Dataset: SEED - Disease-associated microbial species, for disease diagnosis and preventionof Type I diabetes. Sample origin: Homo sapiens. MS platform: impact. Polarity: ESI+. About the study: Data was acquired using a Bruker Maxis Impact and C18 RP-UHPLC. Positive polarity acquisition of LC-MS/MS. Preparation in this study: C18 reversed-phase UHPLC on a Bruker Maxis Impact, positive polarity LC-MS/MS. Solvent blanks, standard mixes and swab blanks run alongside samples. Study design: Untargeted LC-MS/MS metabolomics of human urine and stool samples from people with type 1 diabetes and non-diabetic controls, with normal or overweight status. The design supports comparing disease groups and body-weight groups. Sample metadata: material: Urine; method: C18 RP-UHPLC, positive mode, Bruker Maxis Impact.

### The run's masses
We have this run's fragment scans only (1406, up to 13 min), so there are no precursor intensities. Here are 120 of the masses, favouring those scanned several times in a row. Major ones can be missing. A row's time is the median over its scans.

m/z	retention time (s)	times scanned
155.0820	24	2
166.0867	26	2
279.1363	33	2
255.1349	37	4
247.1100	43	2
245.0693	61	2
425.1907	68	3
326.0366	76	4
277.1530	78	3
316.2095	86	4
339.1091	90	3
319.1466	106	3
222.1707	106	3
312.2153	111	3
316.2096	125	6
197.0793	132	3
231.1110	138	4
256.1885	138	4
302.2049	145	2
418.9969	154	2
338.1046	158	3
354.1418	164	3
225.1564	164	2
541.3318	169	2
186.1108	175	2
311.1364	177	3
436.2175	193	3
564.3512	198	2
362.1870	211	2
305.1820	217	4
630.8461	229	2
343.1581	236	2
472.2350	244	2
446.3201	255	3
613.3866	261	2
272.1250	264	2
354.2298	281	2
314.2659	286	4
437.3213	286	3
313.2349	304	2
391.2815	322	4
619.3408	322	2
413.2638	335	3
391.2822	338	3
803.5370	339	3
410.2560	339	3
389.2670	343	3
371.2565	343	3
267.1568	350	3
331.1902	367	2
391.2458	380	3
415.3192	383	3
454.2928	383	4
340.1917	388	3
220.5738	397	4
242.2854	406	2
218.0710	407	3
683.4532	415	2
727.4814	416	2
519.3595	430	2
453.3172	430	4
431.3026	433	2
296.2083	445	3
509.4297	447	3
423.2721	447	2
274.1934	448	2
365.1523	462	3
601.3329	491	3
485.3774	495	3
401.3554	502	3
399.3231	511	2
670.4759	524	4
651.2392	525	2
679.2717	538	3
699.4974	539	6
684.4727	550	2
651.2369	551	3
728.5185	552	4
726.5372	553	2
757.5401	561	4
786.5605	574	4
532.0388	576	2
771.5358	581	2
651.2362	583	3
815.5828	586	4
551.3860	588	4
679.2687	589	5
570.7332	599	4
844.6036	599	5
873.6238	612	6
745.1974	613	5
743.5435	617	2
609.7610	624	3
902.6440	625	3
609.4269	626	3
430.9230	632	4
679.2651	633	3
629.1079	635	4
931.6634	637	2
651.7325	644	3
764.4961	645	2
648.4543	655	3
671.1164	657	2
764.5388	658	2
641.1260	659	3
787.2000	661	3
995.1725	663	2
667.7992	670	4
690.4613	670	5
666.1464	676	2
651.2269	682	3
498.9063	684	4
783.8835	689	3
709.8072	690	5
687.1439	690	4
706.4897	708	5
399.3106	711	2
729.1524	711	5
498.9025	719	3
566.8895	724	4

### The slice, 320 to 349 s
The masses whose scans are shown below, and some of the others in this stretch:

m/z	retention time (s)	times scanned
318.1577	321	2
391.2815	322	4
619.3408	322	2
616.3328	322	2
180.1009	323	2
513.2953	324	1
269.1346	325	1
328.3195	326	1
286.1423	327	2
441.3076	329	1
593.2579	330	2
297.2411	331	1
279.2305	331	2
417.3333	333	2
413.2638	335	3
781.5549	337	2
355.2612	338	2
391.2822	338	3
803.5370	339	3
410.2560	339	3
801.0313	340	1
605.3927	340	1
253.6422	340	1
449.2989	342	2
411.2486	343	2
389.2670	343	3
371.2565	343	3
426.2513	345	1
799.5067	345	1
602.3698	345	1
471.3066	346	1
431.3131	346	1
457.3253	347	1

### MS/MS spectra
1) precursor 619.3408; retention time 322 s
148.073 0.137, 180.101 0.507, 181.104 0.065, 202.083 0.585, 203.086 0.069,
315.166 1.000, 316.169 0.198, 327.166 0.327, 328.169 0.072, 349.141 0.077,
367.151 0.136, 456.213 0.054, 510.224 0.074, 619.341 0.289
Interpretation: [M+Na]+ of C33H48N4O6, probably Stercobilinogen, CCC1C(=O)NC(Cc2[nH]c(Cc3[nH]c(CC4NC(=O)C(C)C4CC)c(C)c3CCC(=O)O)c(CCC(=O)O)c2C)C1C. (p = 0.72).
Structure candidates for C33H48N4O6 [M+Na]+, most likely first: Stercobilinogen, CCC1C(=O)NC(Cc2[nH]c(Cc3[nH]c(CC4NC(=O)C(C)C4CC)c(C)c3CCC(=O)O)c(CCC(=O)O)c2C)C1C (0.72); other (0.28)

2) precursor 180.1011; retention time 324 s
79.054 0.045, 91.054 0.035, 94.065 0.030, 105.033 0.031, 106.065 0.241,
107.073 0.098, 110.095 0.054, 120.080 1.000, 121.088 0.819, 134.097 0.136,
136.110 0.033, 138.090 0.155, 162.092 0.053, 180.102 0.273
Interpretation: The ion is C10H14NO2+. (p = 1.00). Likely class: Pyridines and derivatives.
Peaks: 180.102 precursor; 162.092 C10H12NO+ loss of H2O; 138.090 C8H12NO+ loss of C2H2O; 134.097 C9H12N+ loss of CH2O2; 120.080 C8H10N+ loss of C2H4O2; 110.095 C7H12N+ loss of C3H2O2; 106.065 C7H8N+ loss of C3H6O2; 79.054 C6H7+ loss of C4H7NO2

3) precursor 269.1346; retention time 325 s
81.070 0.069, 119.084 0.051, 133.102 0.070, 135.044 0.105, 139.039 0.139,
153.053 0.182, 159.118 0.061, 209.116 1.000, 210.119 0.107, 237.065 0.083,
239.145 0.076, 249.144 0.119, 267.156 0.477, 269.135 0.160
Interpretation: Tentatively CCCCCc1oc(CCC(=O)O)c(C(=O)O)c1C (C14H20O5, [M+H]+). This scan alone may not settle the call. (p = 0.54).
Peaks: 269.135 precursor; 209.116 C12H17O3+ loss of C2H4O2; 153.053 C8H9O3+ loss of C6H12O2; 139.039 C7H7O3+ loss of C7H14O2; 135.044 C8H7O2+ loss of C6H14O3; 133.102 C10H13+ loss of C4H8O5; 119.084 C9H11+ loss of C5H10O5; 81.070 C6H9+ loss of C8H12O5
Structure candidates for C14H20O5 [M+H]+, most likely first: CCCCCc1oc(CCC(=O)O)c(C(=O)O)c1C (0.54); other (0.46)

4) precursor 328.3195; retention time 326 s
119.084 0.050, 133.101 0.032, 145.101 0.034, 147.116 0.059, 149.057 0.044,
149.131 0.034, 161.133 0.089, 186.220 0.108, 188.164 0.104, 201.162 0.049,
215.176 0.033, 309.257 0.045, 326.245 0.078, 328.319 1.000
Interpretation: Tentative composition C20H42NO2+. (p = 0.59).
Peaks: 328.319 precursor; 188.164 C10H22NO2+ loss of C10H20; 186.220 C12H28N+ loss of C8H14O2; 161.133 C12H17+; 149.131 C11H17+; 147.116 C11H15+; 133.101 C10H13+; 119.084 C9H11+

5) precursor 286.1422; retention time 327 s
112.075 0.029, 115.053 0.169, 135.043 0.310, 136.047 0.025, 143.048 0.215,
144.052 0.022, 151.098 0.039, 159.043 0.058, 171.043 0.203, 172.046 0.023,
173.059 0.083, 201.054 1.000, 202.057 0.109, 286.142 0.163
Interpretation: Neutral formula C17H19NO3 ([M+H]+); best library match Piperine, SMILES O=C(C=CC=Cc1ccc2c(c1)OCO2)N1CCCCC1.
Peaks: 286.142 precursor; 201.054 C12H9O3+ loss of C5H11N; 173.059 C11H9O2+ loss of C6H11NO; 171.043 C11H7O2+ loss of C6H13NO; 159.043 C10H7O2+ loss of C7H13NO; 143.048 C10H7O+ loss of C7H13NO2; 135.043 C8H7O2+ loss of C9H13NO; 115.053 C9H7+ loss of C8H13NO3; 112.075 C6H10NO+ loss of C11H10O2

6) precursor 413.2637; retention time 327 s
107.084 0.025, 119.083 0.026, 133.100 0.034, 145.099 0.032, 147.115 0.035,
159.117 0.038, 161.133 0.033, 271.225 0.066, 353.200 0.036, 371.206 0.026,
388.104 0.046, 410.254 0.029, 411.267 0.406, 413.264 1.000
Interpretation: The ion is C24H38NaO4+. This scan alone may not settle the call.

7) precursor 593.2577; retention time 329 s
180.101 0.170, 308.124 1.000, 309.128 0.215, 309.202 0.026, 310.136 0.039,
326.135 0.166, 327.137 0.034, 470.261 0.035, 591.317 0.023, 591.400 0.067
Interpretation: Comes out with scan 5, and together they fit one molecule, C17H19NO3, as [M+H]+ there and [2M+Na]+ here. So this ion is probably C34H38N2NaO6+.
Peaks: 180.101 C10H14NO2+

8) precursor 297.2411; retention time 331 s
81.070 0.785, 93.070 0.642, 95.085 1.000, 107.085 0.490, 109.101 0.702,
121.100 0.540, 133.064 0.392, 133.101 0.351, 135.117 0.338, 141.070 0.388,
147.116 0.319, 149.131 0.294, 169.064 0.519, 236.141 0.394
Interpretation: The ion is C18H33O3+. (p = 1.00).
Peaks: 149.131 C11H17+ loss of C7H16O3; 147.116 C11H15+; 135.117 C10H15+ loss of C8H18O3; 133.101 C10H13+; 133.064 C9H9O+; 121.100 C9H13+ loss of C9H20O3; 109.101 C8H13+ loss of C10H20O3; 107.085 C8H11+ loss of C10H22O3; 95.085 C7H11+; 93.070 C7H9+; 81.070 C6H9+

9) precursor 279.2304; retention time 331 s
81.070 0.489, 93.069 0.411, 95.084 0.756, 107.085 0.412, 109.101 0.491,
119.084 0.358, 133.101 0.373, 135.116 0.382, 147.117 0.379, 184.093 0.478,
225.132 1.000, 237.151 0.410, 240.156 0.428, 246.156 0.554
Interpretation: The ion is C18H31O2+. Much of the strong signal is not assigned to this ion.

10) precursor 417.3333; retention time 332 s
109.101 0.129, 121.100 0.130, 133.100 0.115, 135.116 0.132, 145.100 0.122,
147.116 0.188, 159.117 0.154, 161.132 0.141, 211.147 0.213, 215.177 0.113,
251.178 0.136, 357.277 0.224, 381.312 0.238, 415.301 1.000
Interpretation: The ion is C27H45O3+. (p = 0.97). Likely class: Steroids and steroid derivatives. This scan alone may not settle the call.
Peaks: 381.312 C27H41O+ loss of 2 H2O; 357.277 C24H37O2+ loss of C3H8O; 215.177 C16H23+; 211.147 C16H19+; 161.132 C12H17+; 159.117 C12H15+; 147.116 C11H15+; 145.100 C11H13+; 135.116 C10H15+; 133.100 C10H13+; 121.100 C9H13+; 109.101 C8H13+

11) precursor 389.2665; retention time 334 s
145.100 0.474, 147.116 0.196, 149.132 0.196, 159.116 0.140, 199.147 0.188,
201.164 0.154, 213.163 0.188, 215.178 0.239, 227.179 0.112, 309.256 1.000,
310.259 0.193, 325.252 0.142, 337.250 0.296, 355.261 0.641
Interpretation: The ion is C24H37O4+. (p = 0.96).
Peaks: 325.252 C23H33O+ loss of CH2O2 + H2O; 309.256 C23H33+ loss of CH4O4; 227.179 C17H23+ loss of C7H14O4; 215.178 C16H23+ loss of C8H14O4; 213.163 C16H21+ loss of C8H16O4; 201.164 C15H21+ loss of C9H16O4; 199.147 C15H19+ loss of C9H18O4; 159.116 C12H15+; 149.132 C11H17+; 147.116 C11H15+; 145.100 C11H13+
Structure candidates, most likely first: 3,12-Diketocholanic acid, CC(CCC(=O)O)C1CCC2C3CCC4CC(=O)CCC4(C)C3CC(=O)C12C as [M+H]+ (0.06); 3-alpha-7-beta-12-keto, CC(CCC(=O)O)C1CCC2C3C(O)CC4CC(O)CCC4(C)C3CC(=O)C12C as [M+H-H2O]+ (0.05); other (0.89)

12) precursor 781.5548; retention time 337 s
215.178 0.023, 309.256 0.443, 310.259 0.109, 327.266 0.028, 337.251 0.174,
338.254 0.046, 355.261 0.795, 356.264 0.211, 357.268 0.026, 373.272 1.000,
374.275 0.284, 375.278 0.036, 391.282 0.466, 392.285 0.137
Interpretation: The ion is C48H77O8+. (p = 1.00).
Peaks: 391.282 C24H39O4+; 373.272 C24H37O3+; 355.261 C24H35O2+; 337.251 C24H33O+; 309.256 C23H33+

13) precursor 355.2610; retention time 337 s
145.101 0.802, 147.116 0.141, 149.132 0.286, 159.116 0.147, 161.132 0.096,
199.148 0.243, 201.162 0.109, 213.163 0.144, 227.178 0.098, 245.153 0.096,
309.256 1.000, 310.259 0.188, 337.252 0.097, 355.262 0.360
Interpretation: The ion is C24H35O2+. May be an in-source fragment. (p = 1.00).
Peaks: 355.262 precursor; 337.252 C24H33O+ loss of H2O; 309.256 C23H33+ loss of CH2O2; 245.153 C16H21O2+ loss of C8H14; 227.178 C17H23+ loss of C7H12O2; 213.163 C16H21+ loss of C8H14O2; 201.162 C15H21+ loss of C9H14O2; 199.148 C15H19+ loss of C9H16O2; 161.132 C12H17+ loss of C12H18O2; 159.116 C12H15+ loss of C12H20O2; 149.132 C11H17+; 147.116 C11H15+; 145.101 C11H13+

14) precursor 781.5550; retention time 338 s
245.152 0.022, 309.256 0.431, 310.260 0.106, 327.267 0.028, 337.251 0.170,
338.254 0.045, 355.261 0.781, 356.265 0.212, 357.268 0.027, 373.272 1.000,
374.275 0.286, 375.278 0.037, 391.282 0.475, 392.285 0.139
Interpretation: The ion is C48H77O8+. (p = 1.00).
Peaks: 391.282 C24H39O4+; 373.272 C24H37O3+; 355.261 C24H35O2+; 337.251 C24H33O+; 309.256 C23H33+

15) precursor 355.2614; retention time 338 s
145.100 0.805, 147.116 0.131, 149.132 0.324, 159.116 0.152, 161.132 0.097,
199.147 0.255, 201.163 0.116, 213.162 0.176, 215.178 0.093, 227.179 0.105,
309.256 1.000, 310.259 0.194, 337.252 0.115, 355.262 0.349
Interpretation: The ion is C24H35O2+. May be an in-source fragment. (p = 1.00).
Peaks: 355.262 precursor; 337.252 C24H33O+ loss of H2O; 309.256 C23H33+ loss of CH2O2; 227.179 C17H23+ loss of C7H12O2; 215.178 C16H23+ loss of C8H12O2; 213.162 C16H21+ loss of C8H14O2; 201.163 C15H21+ loss of C9H14O2; 199.147 C15H19+ loss of C9H16O2; 161.132 C12H17+ loss of C12H18O2; 159.116 C12H15+ loss of C12H20O2; 149.132 C11H17+; 147.116 C11H15+; 145.100 C11H13+

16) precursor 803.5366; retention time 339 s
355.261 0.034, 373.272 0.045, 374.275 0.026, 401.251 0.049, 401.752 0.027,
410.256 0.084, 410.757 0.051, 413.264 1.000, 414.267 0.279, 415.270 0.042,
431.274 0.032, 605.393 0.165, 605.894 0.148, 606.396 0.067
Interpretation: The ion is C48H76NaO8+. (p = 1.00)

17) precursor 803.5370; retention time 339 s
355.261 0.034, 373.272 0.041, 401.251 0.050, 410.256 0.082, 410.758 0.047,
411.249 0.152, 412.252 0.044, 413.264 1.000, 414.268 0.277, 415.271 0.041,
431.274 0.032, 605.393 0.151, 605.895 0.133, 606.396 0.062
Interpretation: The ion is C48H76NaO8+. (p = 1.00)

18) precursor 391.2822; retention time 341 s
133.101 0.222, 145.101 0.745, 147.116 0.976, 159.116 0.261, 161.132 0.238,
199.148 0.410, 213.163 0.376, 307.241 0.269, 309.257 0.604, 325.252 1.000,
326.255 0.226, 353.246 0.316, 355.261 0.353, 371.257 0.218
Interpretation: The ion is C24H39O4+. (p = 1.00).
Peaks: 355.261 C24H35O2+ loss of 2 H2O; 325.252 C23H33O+; 309.257 C23H33+; 307.241 C23H31+; 213.163 C16H21+ loss of C8H18O4; 199.148 C15H19+ loss of C9H20O4; 161.132 C12H17+; 159.116 C12H15+; 147.116 C11H15+; 145.101 C11H13+; 133.101 C10H13+

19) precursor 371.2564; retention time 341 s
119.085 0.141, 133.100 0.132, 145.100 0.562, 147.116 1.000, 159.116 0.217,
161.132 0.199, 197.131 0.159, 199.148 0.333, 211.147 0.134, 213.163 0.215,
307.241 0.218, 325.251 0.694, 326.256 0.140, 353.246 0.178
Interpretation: The ion is C24H35O3+. (p = 1.00). Likely class: Steroids and steroid derivatives.
Peaks: 353.246 C24H33O2+ loss of H2O; 325.251 C23H33O+ loss of CH2O2; 307.241 C23H31+ loss of CH2O2 + H2O; 213.163 C16H21+ loss of C8H14O3; 211.147 C16H19+ loss of C8H16O3; 199.148 C15H19+ loss of C9H16O3; 197.131 C15H17+ loss of C9H18O3; 161.132 C12H17+; 159.116 C12H15+; 147.116 C11H15+; 145.100 C11H13+; 133.100 C10H13+; 119.085 C9H11+

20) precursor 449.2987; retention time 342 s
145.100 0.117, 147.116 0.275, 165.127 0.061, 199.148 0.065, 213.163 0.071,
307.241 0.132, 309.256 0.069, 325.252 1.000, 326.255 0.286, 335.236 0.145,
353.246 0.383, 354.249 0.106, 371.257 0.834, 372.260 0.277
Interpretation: Formula candidates: C25H41N2O5+, score 0.15. Losses from the precursor: C6H6 to 371.257.

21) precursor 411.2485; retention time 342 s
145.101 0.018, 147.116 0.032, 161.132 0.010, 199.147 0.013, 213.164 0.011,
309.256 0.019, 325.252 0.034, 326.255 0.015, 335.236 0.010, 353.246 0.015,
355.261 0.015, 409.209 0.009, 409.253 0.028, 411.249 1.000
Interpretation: [M+Na]+ of C24H36O4; a weak lead is 3,12-Diketocholanic acid, CC(CCC(=O)O)C1CCC2C3CCC4CC(=O)CCC4(C)C3CC(=O)C12C or something close to it. (p = 0.51). Likely class: Steroids and steroid derivatives.
Peaks: 411.249 precursor; 213.164 C16H21+ loss of C8H15NaO4; 161.132 C12H17+; 147.116 C11H15+; 145.101 C11H13+
Structure candidates for C24H36O4 [M+Na]+, most likely first: 3,12-Diketocholanic acid, CC(CCC(=O)O)C1CCC2C3CCC4CC(=O)CCC4(C)C3CC(=O)C12C (0.41); 3,7-Diketocholanic acid, CC(CCC(=O)O)C1CCC2C3C(=O)CC4CC(=O)CCC4(C)C3CCC12C (0.05); other (0.54)

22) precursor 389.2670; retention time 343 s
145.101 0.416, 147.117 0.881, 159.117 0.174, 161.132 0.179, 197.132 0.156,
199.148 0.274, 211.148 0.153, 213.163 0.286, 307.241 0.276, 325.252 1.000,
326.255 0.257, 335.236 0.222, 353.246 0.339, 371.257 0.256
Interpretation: Elutes with scan 21, and together they fit one molecule, C24H36O4, as [M+Na]+ there and [M+H]+ here. That would make the ion C24H37O4+.
Peaks: 371.257 C24H35O3+ loss of H2O; 353.246 C24H33O2+ loss of 2 H2O; 335.236 C24H31O+ loss of 3 H2O; 325.252 C23H33O+ loss of CH2O2 + H2O; 307.241 C23H31+; 213.163 C16H21+ loss of C8H16O4; 211.148 C16H19+ loss of C8H18O4; 199.148 C15H19+ loss of C9H18O4; 197.132 C15H17+ loss of C9H20O4; 161.132 C12H17+; 159.117 C12H15+; 147.117 C11H15+; 145.101 C11H13+

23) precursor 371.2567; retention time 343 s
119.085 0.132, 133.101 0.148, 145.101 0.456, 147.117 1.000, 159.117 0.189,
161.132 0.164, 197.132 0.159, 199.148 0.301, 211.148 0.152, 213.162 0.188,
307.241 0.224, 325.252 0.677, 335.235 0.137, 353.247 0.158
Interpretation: Comes out with scan 21, and together they fit one molecule, C24H36O4, as [M+Na]+ there and [M+H-H2O]+ here. That would make the ion C24H35O3+.
Peaks: 353.247 C24H33O2+ loss of H2O; 335.235 C24H31O+ loss of 2 H2O; 325.252 C23H33O+ loss of CH2O2; 307.241 C23H31+ loss of CH2O2 + H2O; 213.162 C16H21+ loss of C8H14O3; 211.148 C16H19+ loss of C8H16O3; 199.148 C15H19+ loss of C9H16O3; 197.132 C15H17+ loss of C9H18O3; 161.132 C12H17+; 159.117 C12H15+; 147.117 C11H15+; 145.101 C11H13+; 133.101 C10H13+; 119.085 C9H11+

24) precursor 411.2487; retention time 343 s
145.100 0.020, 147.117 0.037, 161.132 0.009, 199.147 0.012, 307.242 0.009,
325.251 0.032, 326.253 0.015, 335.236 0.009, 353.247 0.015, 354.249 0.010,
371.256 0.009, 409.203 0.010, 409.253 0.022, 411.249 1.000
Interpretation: [M+Na]+ of C24H36O4; a weak lead is 3,12-Diketocholanic acid, CC(CCC(=O)O)C1CCC2C3CCC4CC(=O)CCC4(C)C3CC(=O)C12C or something close to it. (p = 0.51).
Peaks: 411.249 precursor; 161.132 C12H17+; 147.117 C11H15+; 145.100 C11H13+
Structure candidates for C24H36O4 [M+Na]+, most likely first: 3,12-Diketocholanic acid, CC(CCC(=O)O)C1CCC2C3CCC4CC(=O)CCC4(C)C3CC(=O)C12C (0.41); 3,7-Diketocholanic acid, CC(CCC(=O)O)C1CCC2C3C(=O)CC4CC(=O)CCC4(C)C3CCC12C (0.05); other (0.54)

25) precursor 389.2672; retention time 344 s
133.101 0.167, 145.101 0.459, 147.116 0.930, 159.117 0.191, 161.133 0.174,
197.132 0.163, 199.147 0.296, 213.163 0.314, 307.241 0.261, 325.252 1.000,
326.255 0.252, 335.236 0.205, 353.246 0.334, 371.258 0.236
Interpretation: Appears at about the same time as scan 21, and together they fit one molecule, C24H36O4, as [M+Na]+ there and [M+H]+ here. That would make the ion C24H37O4+.
Peaks: 371.258 C24H35O3+ loss of H2O; 353.246 C24H33O2+ loss of 2 H2O; 335.236 C24H31O+ loss of 3 H2O; 325.252 C23H33O+ loss of CH2O2 + H2O; 307.241 C23H31+; 213.163 C16H21+ loss of C8H16O4; 199.147 C15H19+ loss of C9H18O4; 197.132 C15H17+ loss of C9H20O4; 161.133 C12H17+; 159.117 C12H15+; 147.116 C11H15+; 145.101 C11H13+; 133.101 C10H13+

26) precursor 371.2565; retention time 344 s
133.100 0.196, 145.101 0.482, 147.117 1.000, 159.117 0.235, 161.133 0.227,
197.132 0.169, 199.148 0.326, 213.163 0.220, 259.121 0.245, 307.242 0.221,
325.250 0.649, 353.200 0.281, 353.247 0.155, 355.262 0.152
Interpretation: Comes out with scan 21, and together they fit one molecule, C24H36O4, as [M+Na]+ there and [M+H-H2O]+ here. The ion is then C24H35O3+.
Peaks: 353.247 C24H33O2+ loss of H2O; 325.250 C23H33O+ loss of CH2O2; 307.242 C23H31+ loss of CH2O2 + H2O; 213.163 C16H21+ loss of C8H14O3; 199.148 C15H19+ loss of C9H16O3; 197.132 C15H17+ loss of C9H18O3; 161.133 C12H17+; 159.117 C12H15+; 147.117 C11H15+; 145.101 C11H13+; 133.100 C10H13+

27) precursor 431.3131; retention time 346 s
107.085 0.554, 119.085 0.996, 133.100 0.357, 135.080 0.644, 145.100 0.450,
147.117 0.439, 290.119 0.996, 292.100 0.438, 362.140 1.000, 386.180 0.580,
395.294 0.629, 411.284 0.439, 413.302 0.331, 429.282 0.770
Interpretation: Tentative composition C27H43O4+. (p = 0.80).
Peaks: 413.302 C27H41O3+ loss of H2O; 395.294 C27H39O2+ loss of 2 H2O; 147.117 C11H15+; 145.100 C11H13+; 135.080 C9H11O+; 133.100 C10H13+; 119.085 C9H11+; 107.085 C8H11+

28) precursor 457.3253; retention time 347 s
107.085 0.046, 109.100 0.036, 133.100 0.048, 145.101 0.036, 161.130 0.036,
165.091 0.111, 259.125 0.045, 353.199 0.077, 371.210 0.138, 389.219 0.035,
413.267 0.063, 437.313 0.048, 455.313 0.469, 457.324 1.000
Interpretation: Formula candidates: C24H45N2O6+, score 0.09.

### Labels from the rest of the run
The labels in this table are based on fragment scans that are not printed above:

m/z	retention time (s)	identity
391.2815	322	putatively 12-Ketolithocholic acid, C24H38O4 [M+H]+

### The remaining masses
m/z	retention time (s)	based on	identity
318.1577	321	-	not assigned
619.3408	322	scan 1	likely Stercobilinogen, C33H48N4O6 [M+Na]+
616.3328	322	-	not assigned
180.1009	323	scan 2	C10H14NO2+
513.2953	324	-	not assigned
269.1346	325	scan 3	tentatively CCCCCc1oc(CCC(=O)O)c(C(=O)O)c1C, C14H20O5 [M+H]+
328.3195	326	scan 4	tentatively C20H42NO2+
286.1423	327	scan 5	putatively Piperine, C17H19NO3 [M+H]+
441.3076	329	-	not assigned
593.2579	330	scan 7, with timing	probably [2M+Na]+ of the molecule that gives 286.1423 (putatively Piperine)
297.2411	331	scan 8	C18H33O3+
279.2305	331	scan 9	probably C18H31O2+ (the spectrum may be mixed)
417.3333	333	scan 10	probably C27H45O3+
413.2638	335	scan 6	probably C24H38NaO4+
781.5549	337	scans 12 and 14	C48H77O8+
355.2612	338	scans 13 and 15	C24H35O2+
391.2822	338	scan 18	C24H39O4+
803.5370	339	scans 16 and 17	C48H76NaO8+
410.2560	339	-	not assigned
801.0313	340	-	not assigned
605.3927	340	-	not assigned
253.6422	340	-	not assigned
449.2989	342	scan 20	not assigned
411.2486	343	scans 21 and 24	tentatively 3,12-Diketocholanic acid or an isomer, C24H36O4 [M+Na]+
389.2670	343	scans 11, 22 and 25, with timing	probably [M+H]+ of the molecule that gives 411.2486 (tentatively 3,12-Diketocholanic acid or an isomer)
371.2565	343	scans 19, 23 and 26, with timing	probably [M+H-H2O]+ of the molecule that gives 411.2486 (tentatively 3,12-Diketocholanic acid or an isomer)
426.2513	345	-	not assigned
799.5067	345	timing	probably [2M+Na]+ of the molecule that gives 411.2486 (tentatively 3,12-Diketocholanic acid or an isomer)
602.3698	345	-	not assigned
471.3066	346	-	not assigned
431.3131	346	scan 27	tentatively C27H43O4+
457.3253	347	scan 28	not assigned

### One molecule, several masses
- At 327 s, 2 masses probably come from one molecule, putatively Piperine (C17H19NO3): 286.1423 [M+H]+ and 593.2579 [2M+Na]+.
- At 343 s, 4 masses probably come from one molecule, tentatively 3,12-Diketocholanic acid or an isomer (C24H36O4): 411.2486 [M+Na]+, 389.2670 [M+H]+, 371.2565 [M+H-H2O]+ and 799.5067 [2M+Na]+.